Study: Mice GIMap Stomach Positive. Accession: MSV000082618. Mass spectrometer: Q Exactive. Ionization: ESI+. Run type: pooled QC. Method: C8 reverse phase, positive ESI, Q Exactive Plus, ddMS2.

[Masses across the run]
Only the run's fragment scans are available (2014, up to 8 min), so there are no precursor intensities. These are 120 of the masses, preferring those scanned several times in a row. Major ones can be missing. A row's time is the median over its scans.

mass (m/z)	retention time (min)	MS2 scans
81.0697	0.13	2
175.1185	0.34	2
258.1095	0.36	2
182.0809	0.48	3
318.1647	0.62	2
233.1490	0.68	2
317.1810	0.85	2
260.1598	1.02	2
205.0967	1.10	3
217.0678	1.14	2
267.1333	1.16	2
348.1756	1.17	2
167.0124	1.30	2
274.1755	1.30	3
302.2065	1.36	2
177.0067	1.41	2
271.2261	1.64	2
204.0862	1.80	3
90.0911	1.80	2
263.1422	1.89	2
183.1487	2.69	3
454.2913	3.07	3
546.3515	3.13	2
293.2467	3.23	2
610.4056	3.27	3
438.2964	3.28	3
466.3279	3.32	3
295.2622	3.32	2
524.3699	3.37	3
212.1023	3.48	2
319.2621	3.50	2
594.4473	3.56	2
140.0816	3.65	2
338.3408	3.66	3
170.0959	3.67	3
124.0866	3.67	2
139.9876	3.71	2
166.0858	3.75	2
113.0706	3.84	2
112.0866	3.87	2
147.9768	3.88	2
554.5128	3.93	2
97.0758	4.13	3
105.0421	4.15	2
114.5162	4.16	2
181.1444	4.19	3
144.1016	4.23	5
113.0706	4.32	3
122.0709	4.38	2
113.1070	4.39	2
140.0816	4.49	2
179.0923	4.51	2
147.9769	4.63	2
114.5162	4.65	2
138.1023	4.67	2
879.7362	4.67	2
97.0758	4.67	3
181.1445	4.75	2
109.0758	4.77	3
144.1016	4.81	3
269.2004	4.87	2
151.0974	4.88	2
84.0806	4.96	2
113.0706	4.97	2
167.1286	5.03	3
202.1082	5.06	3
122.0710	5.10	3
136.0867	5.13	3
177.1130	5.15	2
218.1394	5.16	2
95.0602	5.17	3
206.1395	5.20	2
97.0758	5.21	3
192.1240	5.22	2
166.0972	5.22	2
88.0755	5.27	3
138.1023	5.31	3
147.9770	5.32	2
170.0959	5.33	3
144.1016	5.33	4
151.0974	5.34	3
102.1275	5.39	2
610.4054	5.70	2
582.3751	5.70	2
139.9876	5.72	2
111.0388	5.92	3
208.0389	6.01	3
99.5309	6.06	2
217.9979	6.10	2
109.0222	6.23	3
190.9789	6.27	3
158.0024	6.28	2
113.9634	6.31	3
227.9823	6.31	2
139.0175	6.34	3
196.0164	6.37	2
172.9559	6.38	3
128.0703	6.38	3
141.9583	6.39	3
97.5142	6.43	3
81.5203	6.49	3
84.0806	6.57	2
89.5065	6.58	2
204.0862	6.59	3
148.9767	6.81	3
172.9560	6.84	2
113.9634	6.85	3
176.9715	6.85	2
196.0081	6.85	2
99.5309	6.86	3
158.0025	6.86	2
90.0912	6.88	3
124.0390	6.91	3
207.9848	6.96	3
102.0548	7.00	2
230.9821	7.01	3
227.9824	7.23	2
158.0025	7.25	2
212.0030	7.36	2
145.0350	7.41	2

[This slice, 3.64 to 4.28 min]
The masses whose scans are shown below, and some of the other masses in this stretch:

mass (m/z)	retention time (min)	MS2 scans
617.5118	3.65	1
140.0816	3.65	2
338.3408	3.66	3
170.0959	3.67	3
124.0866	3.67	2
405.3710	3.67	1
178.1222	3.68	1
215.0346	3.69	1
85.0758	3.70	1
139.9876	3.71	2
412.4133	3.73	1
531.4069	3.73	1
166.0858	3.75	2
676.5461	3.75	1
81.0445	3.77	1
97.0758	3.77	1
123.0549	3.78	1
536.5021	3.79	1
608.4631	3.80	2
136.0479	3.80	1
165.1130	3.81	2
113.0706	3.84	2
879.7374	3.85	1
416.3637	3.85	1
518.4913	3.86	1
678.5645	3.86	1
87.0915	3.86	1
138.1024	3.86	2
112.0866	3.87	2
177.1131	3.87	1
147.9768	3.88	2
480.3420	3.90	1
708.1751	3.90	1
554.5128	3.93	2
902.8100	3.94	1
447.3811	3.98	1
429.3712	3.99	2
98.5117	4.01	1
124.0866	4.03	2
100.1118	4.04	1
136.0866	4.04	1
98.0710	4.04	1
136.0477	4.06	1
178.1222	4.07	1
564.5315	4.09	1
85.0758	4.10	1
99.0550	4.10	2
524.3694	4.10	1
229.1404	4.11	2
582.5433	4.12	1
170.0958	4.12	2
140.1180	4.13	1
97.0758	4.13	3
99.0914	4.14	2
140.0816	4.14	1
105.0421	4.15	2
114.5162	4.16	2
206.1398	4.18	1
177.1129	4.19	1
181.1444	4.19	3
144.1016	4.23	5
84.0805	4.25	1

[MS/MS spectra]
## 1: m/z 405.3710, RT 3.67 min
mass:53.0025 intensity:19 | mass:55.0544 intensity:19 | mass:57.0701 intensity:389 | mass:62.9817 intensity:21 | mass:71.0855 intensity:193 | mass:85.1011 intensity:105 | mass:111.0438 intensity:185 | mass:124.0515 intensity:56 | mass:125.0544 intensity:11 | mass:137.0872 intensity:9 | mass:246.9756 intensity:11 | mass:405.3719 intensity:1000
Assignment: The ion is C27H49O2+. (p = 0.96). Likely class: Phenols.
Peaks:
  53.0025 C3HO+
  55.0544 C4H7+
  57.0701 C4H9+
  71.0855 C5H11+
  85.1011 C6H13+
  111.0438 C6H7O2+
  124.0515 C7H8O2+•
  405.3719 precursor

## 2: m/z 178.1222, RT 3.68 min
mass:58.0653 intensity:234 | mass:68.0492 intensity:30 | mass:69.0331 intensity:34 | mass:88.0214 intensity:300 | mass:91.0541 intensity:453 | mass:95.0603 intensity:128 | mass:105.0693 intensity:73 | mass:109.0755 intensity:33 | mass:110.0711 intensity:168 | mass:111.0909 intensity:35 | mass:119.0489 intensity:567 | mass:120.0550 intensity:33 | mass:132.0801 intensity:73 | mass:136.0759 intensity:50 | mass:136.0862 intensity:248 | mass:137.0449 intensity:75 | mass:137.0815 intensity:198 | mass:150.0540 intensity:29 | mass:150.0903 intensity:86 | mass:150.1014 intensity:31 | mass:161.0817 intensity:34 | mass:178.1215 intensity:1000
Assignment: The ion is C11H16NO+. (p = 1.00).
Structure candidates for C11H16NO [M]+, most likely first:
  trimethyl(phenacyl)azanium, C[N+](C)(C)CC(=O)c1ccccc1, p=0.26
  (4-formylphenyl)methyl-trimethylazanium, C[N+](C)(C)Cc1ccc(C=O)cc1, p=0.07
  trimethyl-(2-oxo-1-phenylethyl)azanium, C[N+](C)(C)C(C=O)c1ccccc1, p=0.04
  none of these, p=0.63
Peaks:
  58.0653 C3H8N+
  68.0492 C4H6N+
  69.0331 C4H5O+
  91.0541 C7H7+ loss of C4H9NO
  105.0693 C8H9+ loss of C3H7NO
  119.0489 C8H7O+ loss of C3H9N
  132.0801 C9H10N+ loss of C2H6O
  136.0759 C8H10NO+ loss of C3H6
  150.0903 C9H12NO+ loss of C2H4
  178.1215 precursor

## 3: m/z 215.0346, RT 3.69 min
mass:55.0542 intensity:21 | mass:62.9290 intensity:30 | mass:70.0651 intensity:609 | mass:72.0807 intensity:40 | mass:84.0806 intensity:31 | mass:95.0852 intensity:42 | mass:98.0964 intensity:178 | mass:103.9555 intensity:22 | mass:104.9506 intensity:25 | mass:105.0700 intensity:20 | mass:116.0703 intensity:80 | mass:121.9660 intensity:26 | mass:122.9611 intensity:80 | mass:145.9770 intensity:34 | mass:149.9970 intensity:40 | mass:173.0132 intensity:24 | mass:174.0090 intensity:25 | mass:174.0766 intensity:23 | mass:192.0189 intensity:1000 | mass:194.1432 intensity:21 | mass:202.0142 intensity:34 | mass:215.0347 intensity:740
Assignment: Probably not a sample metabolite as such: iron adduct ion, FeC6H13N3O2+. (p = 0.89)

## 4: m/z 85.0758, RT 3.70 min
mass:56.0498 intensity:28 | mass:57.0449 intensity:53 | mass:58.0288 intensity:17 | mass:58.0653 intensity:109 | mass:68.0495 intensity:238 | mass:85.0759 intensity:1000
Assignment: The ion is C4H9N2+. (p = 1.00).
Structure candidates for C4H8N2 [M+H]+, most likely first:
  4-aminobutanenitrile, N#CCCCN, p=0.11
  3,4-dihydro-2H-pyrrol-5-amine, NC1=NCCC1, p=0.04
  none of these, p=0.85
Peaks:
  56.0498 C3H6N+ loss of CH3N
  57.0449 C2H5N2+ loss of C2H4
  58.0653 C3H8N+ loss of HCN
  68.0495 C4H6N+ loss of NH3
  85.0759 precursor

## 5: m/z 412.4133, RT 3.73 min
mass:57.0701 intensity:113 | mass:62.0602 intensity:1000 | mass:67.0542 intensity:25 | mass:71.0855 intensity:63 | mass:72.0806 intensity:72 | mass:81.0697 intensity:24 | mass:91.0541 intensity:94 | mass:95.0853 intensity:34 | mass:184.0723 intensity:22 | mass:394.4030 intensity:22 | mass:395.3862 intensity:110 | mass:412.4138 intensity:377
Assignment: NAE 24:0, C26H53NO2, [M+H]+; N-acylethanolamine by its class-specific fragments. Branching and the place of the chain on the backbone are not determined.
Peaks:
  57.0701 C4H9+
  62.0602 C2H8NO+
  71.0855 C5H11+
  72.0806 C4H10N+
  91.0541 C7H7+
  395.3862 C26H51O2+ loss of NH3
  412.4138 precursor

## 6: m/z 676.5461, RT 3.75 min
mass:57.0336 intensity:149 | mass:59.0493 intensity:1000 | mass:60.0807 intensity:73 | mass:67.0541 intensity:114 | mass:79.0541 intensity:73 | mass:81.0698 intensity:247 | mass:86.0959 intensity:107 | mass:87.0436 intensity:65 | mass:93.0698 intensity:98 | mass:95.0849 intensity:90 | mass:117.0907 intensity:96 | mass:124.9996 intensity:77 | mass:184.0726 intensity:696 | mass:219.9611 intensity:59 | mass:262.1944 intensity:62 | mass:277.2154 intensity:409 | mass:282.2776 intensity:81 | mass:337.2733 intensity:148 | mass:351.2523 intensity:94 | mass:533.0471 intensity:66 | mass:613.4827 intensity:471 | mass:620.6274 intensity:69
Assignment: Low-mass fragments fit 117.0907 C6H13O2+, 95.0849 C7H11+, 93.0698 C7H9+, 87.0436 C4H7O2+, 86.0959 C5H12N+, 81.0698 C6H9+, 79.0541 C6H7+, 67.0541 C5H7+, 60.0807 C3H10N+, 59.0493 C3H7O+, 57.0336 C3H5O+.

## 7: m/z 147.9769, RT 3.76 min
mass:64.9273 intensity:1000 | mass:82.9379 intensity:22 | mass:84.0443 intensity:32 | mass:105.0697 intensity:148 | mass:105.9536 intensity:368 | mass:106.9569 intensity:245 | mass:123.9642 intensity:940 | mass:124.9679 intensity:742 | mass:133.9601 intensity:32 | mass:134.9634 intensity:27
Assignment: Likely inorganic or metal-containing ion. (p = 0.80)

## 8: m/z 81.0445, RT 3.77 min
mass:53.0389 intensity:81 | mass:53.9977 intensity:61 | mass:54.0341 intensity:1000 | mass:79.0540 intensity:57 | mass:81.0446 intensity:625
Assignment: C4H5N2+; most likely C4H4N2 as [M+H]+. No structure assigned. A better scan would help confirm this. (p = 0.85).
Structure candidates, most likely first:
  Pyrimidine, c1cncnc1 as [M+H]+, p=0.31
  1H-imidazol-5-ylmethanol, OCc1cnc[nH]1 as [M+H-H2O]+, p=0.06
  Pyrazine, c1cnccn1 as [M+H]+, p=0.03
  none of these, p=0.60
Peaks:
  54.0341 C3H4N+ loss of HCN
  81.0446 precursor

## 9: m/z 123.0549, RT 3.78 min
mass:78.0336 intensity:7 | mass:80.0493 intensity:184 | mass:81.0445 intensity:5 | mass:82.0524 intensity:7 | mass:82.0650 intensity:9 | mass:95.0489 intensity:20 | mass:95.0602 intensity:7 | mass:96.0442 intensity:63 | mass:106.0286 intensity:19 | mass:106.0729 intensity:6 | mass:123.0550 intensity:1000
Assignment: Tentatively Nicotinamide, NC(=O)c1cccnc1 (C6H6N2O, [M+H]+). (p = 0.63). Likely class: Pyridines and derivatives.
Structure candidates for C6H6N2O [M+H]+, most likely first:
  Nicotinamide, NC(=O)c1cccnc1, p=0.63
  1,3-dihydropyrrolo[1,2-b]pyrazol-2-one, O=C1Cc2cccn2N1, p=0.13
  Isonicotinamide, NC(=O)c1ccncc1, p=0.05
  3-amino-4-iminocyclohexa-2,5-dien-1-one, N=C1C=CC(=O)C=C1N, p=0.04
  none of these, p=0.15
Peaks:
  80.0493 C5H6N+ loss of HNCO
  96.0442 C5H6NO+ loss of HCN
  106.0286 C6H4NO+ loss of NH3
  123.0550 precursor

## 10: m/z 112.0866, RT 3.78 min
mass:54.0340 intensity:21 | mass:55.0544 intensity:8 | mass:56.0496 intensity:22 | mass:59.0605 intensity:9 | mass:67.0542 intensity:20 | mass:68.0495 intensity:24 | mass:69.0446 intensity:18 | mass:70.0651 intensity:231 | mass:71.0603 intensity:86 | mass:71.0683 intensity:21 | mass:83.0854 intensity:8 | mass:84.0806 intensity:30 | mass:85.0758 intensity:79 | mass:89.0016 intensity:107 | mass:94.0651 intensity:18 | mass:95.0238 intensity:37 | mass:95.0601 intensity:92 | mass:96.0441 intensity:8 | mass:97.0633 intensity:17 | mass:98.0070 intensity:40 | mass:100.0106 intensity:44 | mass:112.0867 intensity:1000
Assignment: The ion is C5H10N3+. (p = 1.00).
Peaks:
  54.0340 C3H4N+ loss of C2H6N2
  56.0496 C3H6N+ loss of C2H4N2
  68.0495 C4H6N+ loss of CH4N2
  69.0446 C3H5N2+ loss of C2H5N
  70.0651 C4H8N+ loss of CH2N2
  71.0603 C3H7N2+ loss of C2H3N
  85.0758 C4H9N2+ loss of HCN
  95.0601 C5H7N2+ loss of NH3
  112.0867 precursor

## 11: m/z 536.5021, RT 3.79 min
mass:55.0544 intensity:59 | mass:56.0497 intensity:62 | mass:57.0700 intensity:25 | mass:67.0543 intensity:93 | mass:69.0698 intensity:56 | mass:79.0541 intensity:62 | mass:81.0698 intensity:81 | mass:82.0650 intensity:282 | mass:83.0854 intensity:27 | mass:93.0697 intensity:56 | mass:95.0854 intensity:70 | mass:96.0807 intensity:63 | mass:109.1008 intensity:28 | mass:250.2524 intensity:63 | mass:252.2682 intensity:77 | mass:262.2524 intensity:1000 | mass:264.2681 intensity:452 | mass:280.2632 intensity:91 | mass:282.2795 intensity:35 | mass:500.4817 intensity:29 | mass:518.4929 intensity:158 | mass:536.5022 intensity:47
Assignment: Level 3: Cer 34:2;O2 | C34H65NO3 | [M+H]+. Sum composition; the individual chains are not resolved.
Peaks:
  55.0544 C4H7+
  56.0497 C3H6N+
  67.0543 C5H7+
  69.0698 C5H9+
  79.0541 C6H7+
  81.0698 C6H9+
  82.0650 C5H8N+
  93.0697 C7H9+
  95.0854 C7H11+
  96.0807 C6H10N+
  250.2524 C17H32N+
  252.2682 C17H34N+
  262.2524 C18H32N+
  264.2681 C18H34N+
  280.2632 C18H34NO+
  518.4929 C34H64NO2+ loss of H2O
  536.5022 precursor

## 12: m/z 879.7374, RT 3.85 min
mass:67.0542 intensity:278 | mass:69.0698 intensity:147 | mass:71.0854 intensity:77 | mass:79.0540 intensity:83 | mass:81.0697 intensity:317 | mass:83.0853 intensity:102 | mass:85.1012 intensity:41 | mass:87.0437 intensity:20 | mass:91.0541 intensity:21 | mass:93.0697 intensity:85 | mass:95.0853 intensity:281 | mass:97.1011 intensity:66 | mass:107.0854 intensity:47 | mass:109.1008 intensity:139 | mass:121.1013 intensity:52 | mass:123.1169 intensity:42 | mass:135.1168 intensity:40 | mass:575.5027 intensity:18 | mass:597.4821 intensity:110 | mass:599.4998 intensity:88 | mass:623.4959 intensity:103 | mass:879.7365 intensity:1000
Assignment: C55H100NaO6+; most likely C55H100O6 as [M+Na]+. No structure assigned. (p = 0.92). Likely class: Glycerolipids.
Peaks:
  67.0542 C5H7+
  69.0698 C5H9+
  71.0854 C5H11+
  79.0540 C6H7+
  81.0697 C6H9+
  83.0853 C6H11+
  85.1012 C6H13+
  87.0437 C4H7O2+
  91.0541 C7H7+
  93.0697 C7H9+
  95.0853 C7H11+
  97.1011 C7H13+
  107.0854 C8H11+
  109.1008 C8H13+
  121.1013 C9H13+
  123.1169 C9H15+
  135.1168 C10H15+
  575.5027 C37H67O4+
  597.4821 C37H66NaO4+
  879.7365 precursor

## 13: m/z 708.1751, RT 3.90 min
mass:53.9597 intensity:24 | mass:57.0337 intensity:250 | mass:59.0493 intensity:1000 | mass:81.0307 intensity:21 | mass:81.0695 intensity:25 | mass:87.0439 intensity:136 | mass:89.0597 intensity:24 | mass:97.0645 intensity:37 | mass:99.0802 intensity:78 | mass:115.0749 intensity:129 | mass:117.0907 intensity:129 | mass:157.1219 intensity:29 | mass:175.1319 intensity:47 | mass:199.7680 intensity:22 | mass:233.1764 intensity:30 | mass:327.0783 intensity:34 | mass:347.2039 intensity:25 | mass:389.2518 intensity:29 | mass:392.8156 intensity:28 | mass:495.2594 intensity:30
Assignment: Low-mass fragments fit 117.0907 C6H13O2+, 115.0749 C6H11O2+, 99.0802 C6H11O+, 87.0439 C4H7O2+, 59.0493 C3H7O+, 57.0337 C3H5O+.

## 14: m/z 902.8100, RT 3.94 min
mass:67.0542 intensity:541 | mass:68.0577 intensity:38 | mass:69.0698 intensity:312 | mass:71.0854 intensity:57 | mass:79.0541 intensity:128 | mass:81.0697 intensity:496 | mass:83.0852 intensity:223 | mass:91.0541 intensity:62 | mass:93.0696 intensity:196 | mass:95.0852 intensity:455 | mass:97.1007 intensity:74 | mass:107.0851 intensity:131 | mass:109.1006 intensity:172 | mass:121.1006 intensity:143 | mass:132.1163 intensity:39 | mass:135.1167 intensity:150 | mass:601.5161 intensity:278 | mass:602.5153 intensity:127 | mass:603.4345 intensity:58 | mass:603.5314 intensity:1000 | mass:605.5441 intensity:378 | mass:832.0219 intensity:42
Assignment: C57H108NO6+; most likely C57H104O6 as [M+NH4]+. No structure assigned. (p = 0.99). Likely class: Glycerolipids.
Peaks:
  67.0542 C5H7+
  69.0698 C5H9+
  71.0854 C5H11+
  79.0541 C6H7+
  81.0697 C6H9+
  83.0852 C6H11+
  91.0541 C7H7+
  93.0696 C7H9+
  95.0852 C7H11+
  97.1007 C7H13+
  107.0851 C8H11+
  109.1006 C8H13+
  121.1006 C9H13+
  135.1167 C10H15+
  601.5161 C39H69O4+
  602.5153 C38H68NO4+
  603.5314 C39H71O4+

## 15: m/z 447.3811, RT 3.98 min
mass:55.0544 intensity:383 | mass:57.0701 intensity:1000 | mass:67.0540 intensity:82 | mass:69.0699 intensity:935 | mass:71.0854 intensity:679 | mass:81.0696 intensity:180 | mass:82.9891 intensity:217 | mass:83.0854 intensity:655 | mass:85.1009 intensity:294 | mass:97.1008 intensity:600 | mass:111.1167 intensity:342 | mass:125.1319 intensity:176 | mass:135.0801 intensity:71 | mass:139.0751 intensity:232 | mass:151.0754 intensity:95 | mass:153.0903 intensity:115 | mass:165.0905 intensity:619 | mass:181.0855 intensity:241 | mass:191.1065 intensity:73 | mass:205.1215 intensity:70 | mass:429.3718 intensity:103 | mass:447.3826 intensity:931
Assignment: The ion is C29H51O3+. (p = 1.00). Likely class: Prenol lipids.
Peaks:
  55.0544 C4H7+
  57.0701 C4H9+
  67.0540 C5H7+
  69.0699 C5H9+
  71.0854 C5H11+
  81.0696 C6H9+
  83.0854 C6H11+
  85.1009 C6H13+
  97.1008 C7H13+
  111.1167 C8H15+
  125.1319 C9H17+
  135.0801 C9H11O+
  139.0751 C8H11O2+
  151.0754 C9H11O2+
  153.0903 C9H13O2+
  165.0905 C10H13O2+
  181.0855 C10H13O3+
  191.1065 C12H15O2+
  205.1215 C13H17O2+
  429.3718 C29H49O2+ loss of H2O
  447.3826 precursor

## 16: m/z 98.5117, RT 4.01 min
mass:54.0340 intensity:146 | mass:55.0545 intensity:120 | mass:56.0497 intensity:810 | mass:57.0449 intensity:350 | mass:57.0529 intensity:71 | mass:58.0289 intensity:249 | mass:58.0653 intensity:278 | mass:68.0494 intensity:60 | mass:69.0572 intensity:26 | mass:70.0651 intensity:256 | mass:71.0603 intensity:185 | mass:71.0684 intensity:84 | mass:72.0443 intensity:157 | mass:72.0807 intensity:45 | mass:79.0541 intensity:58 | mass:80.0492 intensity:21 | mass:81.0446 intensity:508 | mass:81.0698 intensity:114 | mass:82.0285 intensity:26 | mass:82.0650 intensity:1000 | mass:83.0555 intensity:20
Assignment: Unassigned.

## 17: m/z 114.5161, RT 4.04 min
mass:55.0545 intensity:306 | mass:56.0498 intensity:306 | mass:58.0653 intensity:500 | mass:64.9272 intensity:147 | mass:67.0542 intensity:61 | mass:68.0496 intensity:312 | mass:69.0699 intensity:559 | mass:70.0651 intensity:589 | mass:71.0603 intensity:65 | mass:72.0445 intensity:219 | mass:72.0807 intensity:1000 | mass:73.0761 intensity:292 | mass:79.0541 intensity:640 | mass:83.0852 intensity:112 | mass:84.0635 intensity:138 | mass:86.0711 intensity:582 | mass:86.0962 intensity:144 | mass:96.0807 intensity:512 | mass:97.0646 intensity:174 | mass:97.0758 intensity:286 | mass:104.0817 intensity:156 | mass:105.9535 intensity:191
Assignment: Unknown.

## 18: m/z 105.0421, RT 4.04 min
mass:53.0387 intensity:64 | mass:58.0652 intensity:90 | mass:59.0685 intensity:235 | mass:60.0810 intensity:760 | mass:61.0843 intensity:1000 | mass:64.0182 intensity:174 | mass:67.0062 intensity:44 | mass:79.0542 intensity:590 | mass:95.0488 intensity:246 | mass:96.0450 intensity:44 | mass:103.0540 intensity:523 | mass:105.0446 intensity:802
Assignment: Low-mass fragments fit 53.0387 C4H5+.

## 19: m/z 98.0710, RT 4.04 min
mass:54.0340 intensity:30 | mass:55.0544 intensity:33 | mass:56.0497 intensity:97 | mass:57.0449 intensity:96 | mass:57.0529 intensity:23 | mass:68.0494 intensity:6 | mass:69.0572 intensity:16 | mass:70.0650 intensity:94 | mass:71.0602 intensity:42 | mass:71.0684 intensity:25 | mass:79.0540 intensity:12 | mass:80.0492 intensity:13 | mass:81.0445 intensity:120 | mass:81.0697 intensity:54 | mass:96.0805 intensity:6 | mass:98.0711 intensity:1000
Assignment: The ion is C4H8N3+. (p = 1.00).
Peaks:
  54.0340 C3H4N+ loss of CH4N2
  56.0497 C3H6N+ loss of CH2N2
  57.0449 C2H5N2+ loss of C2H3N
  71.0602 C3H7N2+ loss of HCN
  81.0445 C4H5N2+ loss of NH3
  98.0711 precursor

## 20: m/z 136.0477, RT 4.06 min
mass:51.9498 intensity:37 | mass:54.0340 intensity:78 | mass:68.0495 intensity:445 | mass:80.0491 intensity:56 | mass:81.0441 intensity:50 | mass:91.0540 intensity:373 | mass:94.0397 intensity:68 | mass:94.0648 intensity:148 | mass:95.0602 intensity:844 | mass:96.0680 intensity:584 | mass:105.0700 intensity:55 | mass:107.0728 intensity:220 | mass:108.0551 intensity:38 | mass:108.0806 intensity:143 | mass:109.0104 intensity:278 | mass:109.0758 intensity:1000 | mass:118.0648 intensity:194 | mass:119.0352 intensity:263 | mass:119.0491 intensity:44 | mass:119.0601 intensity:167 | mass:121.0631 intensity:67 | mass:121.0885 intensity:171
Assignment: The ion is C4H7N3NaO+. This ion alone may not settle the call.

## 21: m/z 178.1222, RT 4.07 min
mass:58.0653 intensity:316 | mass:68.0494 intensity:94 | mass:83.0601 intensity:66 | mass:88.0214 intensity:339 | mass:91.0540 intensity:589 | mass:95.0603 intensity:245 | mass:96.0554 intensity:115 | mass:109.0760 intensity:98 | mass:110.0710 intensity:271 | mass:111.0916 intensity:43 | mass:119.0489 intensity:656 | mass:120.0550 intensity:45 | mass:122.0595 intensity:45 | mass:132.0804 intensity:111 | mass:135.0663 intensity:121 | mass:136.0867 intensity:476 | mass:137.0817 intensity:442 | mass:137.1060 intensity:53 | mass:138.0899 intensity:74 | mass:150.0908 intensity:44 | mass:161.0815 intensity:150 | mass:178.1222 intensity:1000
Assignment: Ion formula probably C11H16NO+. The call may need more than this one scan.

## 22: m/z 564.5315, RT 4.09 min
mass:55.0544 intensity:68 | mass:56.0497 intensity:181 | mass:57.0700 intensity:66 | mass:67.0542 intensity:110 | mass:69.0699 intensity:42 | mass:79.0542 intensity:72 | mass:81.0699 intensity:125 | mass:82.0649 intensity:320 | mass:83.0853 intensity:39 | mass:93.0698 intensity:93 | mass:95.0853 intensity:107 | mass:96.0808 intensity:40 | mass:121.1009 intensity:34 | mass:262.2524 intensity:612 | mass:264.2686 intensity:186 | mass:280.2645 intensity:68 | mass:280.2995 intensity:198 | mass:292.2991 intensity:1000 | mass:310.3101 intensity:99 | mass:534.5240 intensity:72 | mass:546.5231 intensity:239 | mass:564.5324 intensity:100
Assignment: The ion is C36H70NO3+. (p = 1.00). Likely class: Sphingolipids.
Peaks:
  55.0544 C4H7+
  56.0497 C3H6N+
  57.0700 C4H9+
  67.0542 C5H7+
  69.0699 C5H9+
  79.0542 C6H7+
  81.0699 C6H9+
  82.0649 C5H8N+
  93.0698 C7H9+
  95.0853 C7H11+
  262.2524 C18H32N+
  264.2686 C18H34N+
  280.2995 C19H38N+
  292.2991 C20H38N+
  310.3101 C20H40NO+
  534.5240 C35H68NO2+ loss of CH2O
  546.5231 C36H68NO2+ loss of H2O
  564.5324 precursor

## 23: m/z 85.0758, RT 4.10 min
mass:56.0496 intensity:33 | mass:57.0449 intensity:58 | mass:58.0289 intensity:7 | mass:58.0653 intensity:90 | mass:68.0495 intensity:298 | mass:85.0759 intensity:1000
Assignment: The ion is C4H9N2+. (p = 1.00).
Peaks:
  56.0496 C3H6N+ loss of CH3N
  57.0449 C2H5N2+ loss of C2H4
  58.0653 C3H8N+ loss of HCN
  68.0495 C4H6N+ loss of NH3
  85.0759 precursor

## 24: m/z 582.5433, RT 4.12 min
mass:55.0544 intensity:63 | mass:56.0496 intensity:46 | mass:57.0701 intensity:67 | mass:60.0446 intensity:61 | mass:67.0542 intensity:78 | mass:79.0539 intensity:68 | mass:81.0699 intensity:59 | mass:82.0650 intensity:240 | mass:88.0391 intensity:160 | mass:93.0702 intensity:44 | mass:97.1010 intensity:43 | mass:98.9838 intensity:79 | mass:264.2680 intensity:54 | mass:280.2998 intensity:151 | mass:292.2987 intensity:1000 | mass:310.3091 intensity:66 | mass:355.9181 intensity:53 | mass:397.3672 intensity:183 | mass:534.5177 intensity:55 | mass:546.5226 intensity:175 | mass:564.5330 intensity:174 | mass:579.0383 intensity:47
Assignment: Lipid Cer 36:1;O3 (C36H71NO4, [M+H]+); chains and positions are not fixed. (p = 0.94).
Peaks:
  55.0544 C4H7+
  56.0496 C3H6N+
  57.0701 C4H9+
  60.0446 C2H6NO+
  67.0542 C5H7+
  79.0539 C6H7+
  81.0699 C6H9+
  82.0650 C5H8N+
  88.0391 C3H6NO2+
  93.0702 C7H9+
  97.1010 C7H13+
  264.2680 C18H34N+
  280.2998 C19H38N+
  292.2987 C20H38N+
  310.3091 C20H40NO+
  397.3672 C25H49O3+
  546.5226 C36H68NO2+ loss of 2 H2O
  564.5330 C36H70NO3+ loss of H2O

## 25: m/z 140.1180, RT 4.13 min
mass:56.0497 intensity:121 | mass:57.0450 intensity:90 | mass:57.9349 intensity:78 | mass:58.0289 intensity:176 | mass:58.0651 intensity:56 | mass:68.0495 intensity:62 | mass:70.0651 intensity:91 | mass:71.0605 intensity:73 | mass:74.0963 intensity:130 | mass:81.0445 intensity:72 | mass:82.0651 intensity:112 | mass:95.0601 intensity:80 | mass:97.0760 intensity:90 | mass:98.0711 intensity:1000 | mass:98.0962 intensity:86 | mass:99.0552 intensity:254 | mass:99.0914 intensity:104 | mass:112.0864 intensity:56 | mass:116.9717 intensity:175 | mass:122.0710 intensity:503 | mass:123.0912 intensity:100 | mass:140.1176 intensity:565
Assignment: The ion is C7H14N3+. (p = 1.00).
Peaks:
  56.0497 C3H6N+ loss of C4H8N2
  57.0450 C2H5N2+ loss of C5H9N
  58.0651 C3H8N+ loss of C4H6N2
  68.0495 C4H6N+ loss of C3H8N2
  70.0651 C4H8N+ loss of C3H6N2
  71.0605 C3H7N2+ loss of C4H7N
  74.0963 C4H12N+ loss of C3H2N2
  81.0445 C4H5N2+ loss of C3H9N
  82.0651 C5H8N+ loss of C2H6N2
  95.0601 C5H7N2+ loss of C2H7N
  97.0760 C5H9N2+ loss of C2H5N
  98.0711 C4H8N3+ loss of C3H6
  98.0962 C6H12N+ loss of CH2N2
  99.0914 C5H11N2+ loss of C2H3N
  112.0864 C5H10N3+ loss of C2H4
  123.0912 C7H11N2+ loss of NH3
  140.1176 precursor

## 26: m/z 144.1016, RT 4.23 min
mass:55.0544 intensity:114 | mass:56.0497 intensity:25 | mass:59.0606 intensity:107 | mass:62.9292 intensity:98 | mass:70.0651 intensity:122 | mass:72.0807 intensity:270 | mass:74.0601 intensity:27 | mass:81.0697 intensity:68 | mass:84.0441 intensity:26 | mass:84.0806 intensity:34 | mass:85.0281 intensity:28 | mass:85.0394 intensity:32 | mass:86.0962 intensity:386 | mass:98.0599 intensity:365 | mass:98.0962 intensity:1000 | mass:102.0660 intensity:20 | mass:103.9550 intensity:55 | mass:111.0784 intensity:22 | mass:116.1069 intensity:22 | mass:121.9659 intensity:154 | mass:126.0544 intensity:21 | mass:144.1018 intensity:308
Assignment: The ion is C7H14NO2+. (p = 1.00).
Peaks:
  55.0544 C4H7+ loss of C3H7NO2
  70.0651 C4H8N+ loss of C3H6O2
  72.0807 C4H10N+ loss of C3H4O2
  81.0697 C6H9+ loss of CH5NO2
  86.0962 C5H12N+ loss of C2H2O2
  98.0599 C5H8NO+ loss of C2H6O
  98.0962 C6H12N+ loss of CH2O2
  144.1018 precursor

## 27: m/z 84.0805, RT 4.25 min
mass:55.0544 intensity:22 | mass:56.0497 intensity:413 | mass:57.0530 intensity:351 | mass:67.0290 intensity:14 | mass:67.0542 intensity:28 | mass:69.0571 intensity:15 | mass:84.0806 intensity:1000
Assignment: C5H10N+; most likely C5H9N as [M+H]+. No structure assigned. (p = 0.75).
Peaks:
  55.0544 C4H7+ loss of CH3N
  56.0497 C3H6N+ loss of C2H4
  67.0542 C5H7+ loss of NH3
  84.0806 precursor

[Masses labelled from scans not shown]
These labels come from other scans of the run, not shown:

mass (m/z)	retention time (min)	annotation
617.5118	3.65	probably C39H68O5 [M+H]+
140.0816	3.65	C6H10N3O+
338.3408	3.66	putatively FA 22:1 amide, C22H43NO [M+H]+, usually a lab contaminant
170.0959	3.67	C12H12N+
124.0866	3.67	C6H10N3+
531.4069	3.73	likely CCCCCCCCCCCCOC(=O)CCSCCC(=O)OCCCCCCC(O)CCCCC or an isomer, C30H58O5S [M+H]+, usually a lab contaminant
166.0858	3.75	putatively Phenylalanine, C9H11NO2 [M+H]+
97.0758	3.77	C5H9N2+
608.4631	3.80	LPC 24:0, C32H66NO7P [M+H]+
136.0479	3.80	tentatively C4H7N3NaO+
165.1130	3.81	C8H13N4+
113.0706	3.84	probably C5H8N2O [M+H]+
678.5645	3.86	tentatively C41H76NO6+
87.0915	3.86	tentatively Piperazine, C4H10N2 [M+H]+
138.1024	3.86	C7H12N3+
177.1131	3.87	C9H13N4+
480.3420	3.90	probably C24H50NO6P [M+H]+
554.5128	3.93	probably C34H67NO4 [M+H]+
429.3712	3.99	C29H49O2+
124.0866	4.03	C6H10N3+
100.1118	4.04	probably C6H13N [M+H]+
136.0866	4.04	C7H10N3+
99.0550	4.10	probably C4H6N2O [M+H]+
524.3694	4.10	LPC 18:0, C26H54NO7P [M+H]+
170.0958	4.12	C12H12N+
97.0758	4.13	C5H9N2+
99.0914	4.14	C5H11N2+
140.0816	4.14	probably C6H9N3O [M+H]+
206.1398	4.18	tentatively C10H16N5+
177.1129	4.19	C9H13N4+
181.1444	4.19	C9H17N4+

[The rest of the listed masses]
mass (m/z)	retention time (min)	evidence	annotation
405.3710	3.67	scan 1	C27H49O2+
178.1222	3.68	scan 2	C11H16NO+
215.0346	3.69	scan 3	probably an iron adduct ion
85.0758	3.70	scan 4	C4H9N2+
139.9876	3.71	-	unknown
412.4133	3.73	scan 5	NAE 24:0, C26H53NO2 [M+H]+
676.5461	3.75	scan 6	unknown
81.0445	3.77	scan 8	probably C4H4N2 [M+H]+
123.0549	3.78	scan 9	tentatively Nicotinamide, C6H6N2O [M+H]+
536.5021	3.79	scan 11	Cer 34:2;O2, C34H65NO3 [M+H]+
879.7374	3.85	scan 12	probably C55H100O6 [M+Na]+
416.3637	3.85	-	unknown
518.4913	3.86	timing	probably [M+H-H2O]+ of the molecule that gives 536.5021 (Cer 34:2;O2)
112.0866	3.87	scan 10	C5H10N3+
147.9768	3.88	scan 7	probably an inorganic or metal-containing ion
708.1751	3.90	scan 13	unknown
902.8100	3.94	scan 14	probably C57H104O6 [M+NH4]+
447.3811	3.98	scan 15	C29H51O3+
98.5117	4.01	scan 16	unknown
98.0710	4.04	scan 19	C4H8N3+
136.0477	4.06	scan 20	probably C4H7N3NaO+
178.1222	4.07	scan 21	tentatively C11H16NO+
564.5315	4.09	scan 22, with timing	probably [M+H-H2O]+ of the molecule that gives 582.5433 (Cer 36:1;O3)
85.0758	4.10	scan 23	C4H9N2+
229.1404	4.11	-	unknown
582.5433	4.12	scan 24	Cer 36:1;O3, C36H71NO4 [M+H]+
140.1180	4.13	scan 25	C7H14N3+
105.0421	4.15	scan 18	unknown
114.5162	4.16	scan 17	unknown
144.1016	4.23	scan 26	C7H14NO2+
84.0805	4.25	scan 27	probably C5H9N [M+H]+

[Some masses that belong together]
- At 3.79 min, 2 masses probably come from one molecule, Cer 34:2;O2 (C34H65NO3): 536.5021 [M+H]+ and 518.4913 [M+H-H2O]+.
- At 4.12 min, 2 masses probably come from one molecule, Cer 36:1;O3 (C36H71NO4): 582.5433 [M+H]+ and 564.5315 [M+H-H2O]+.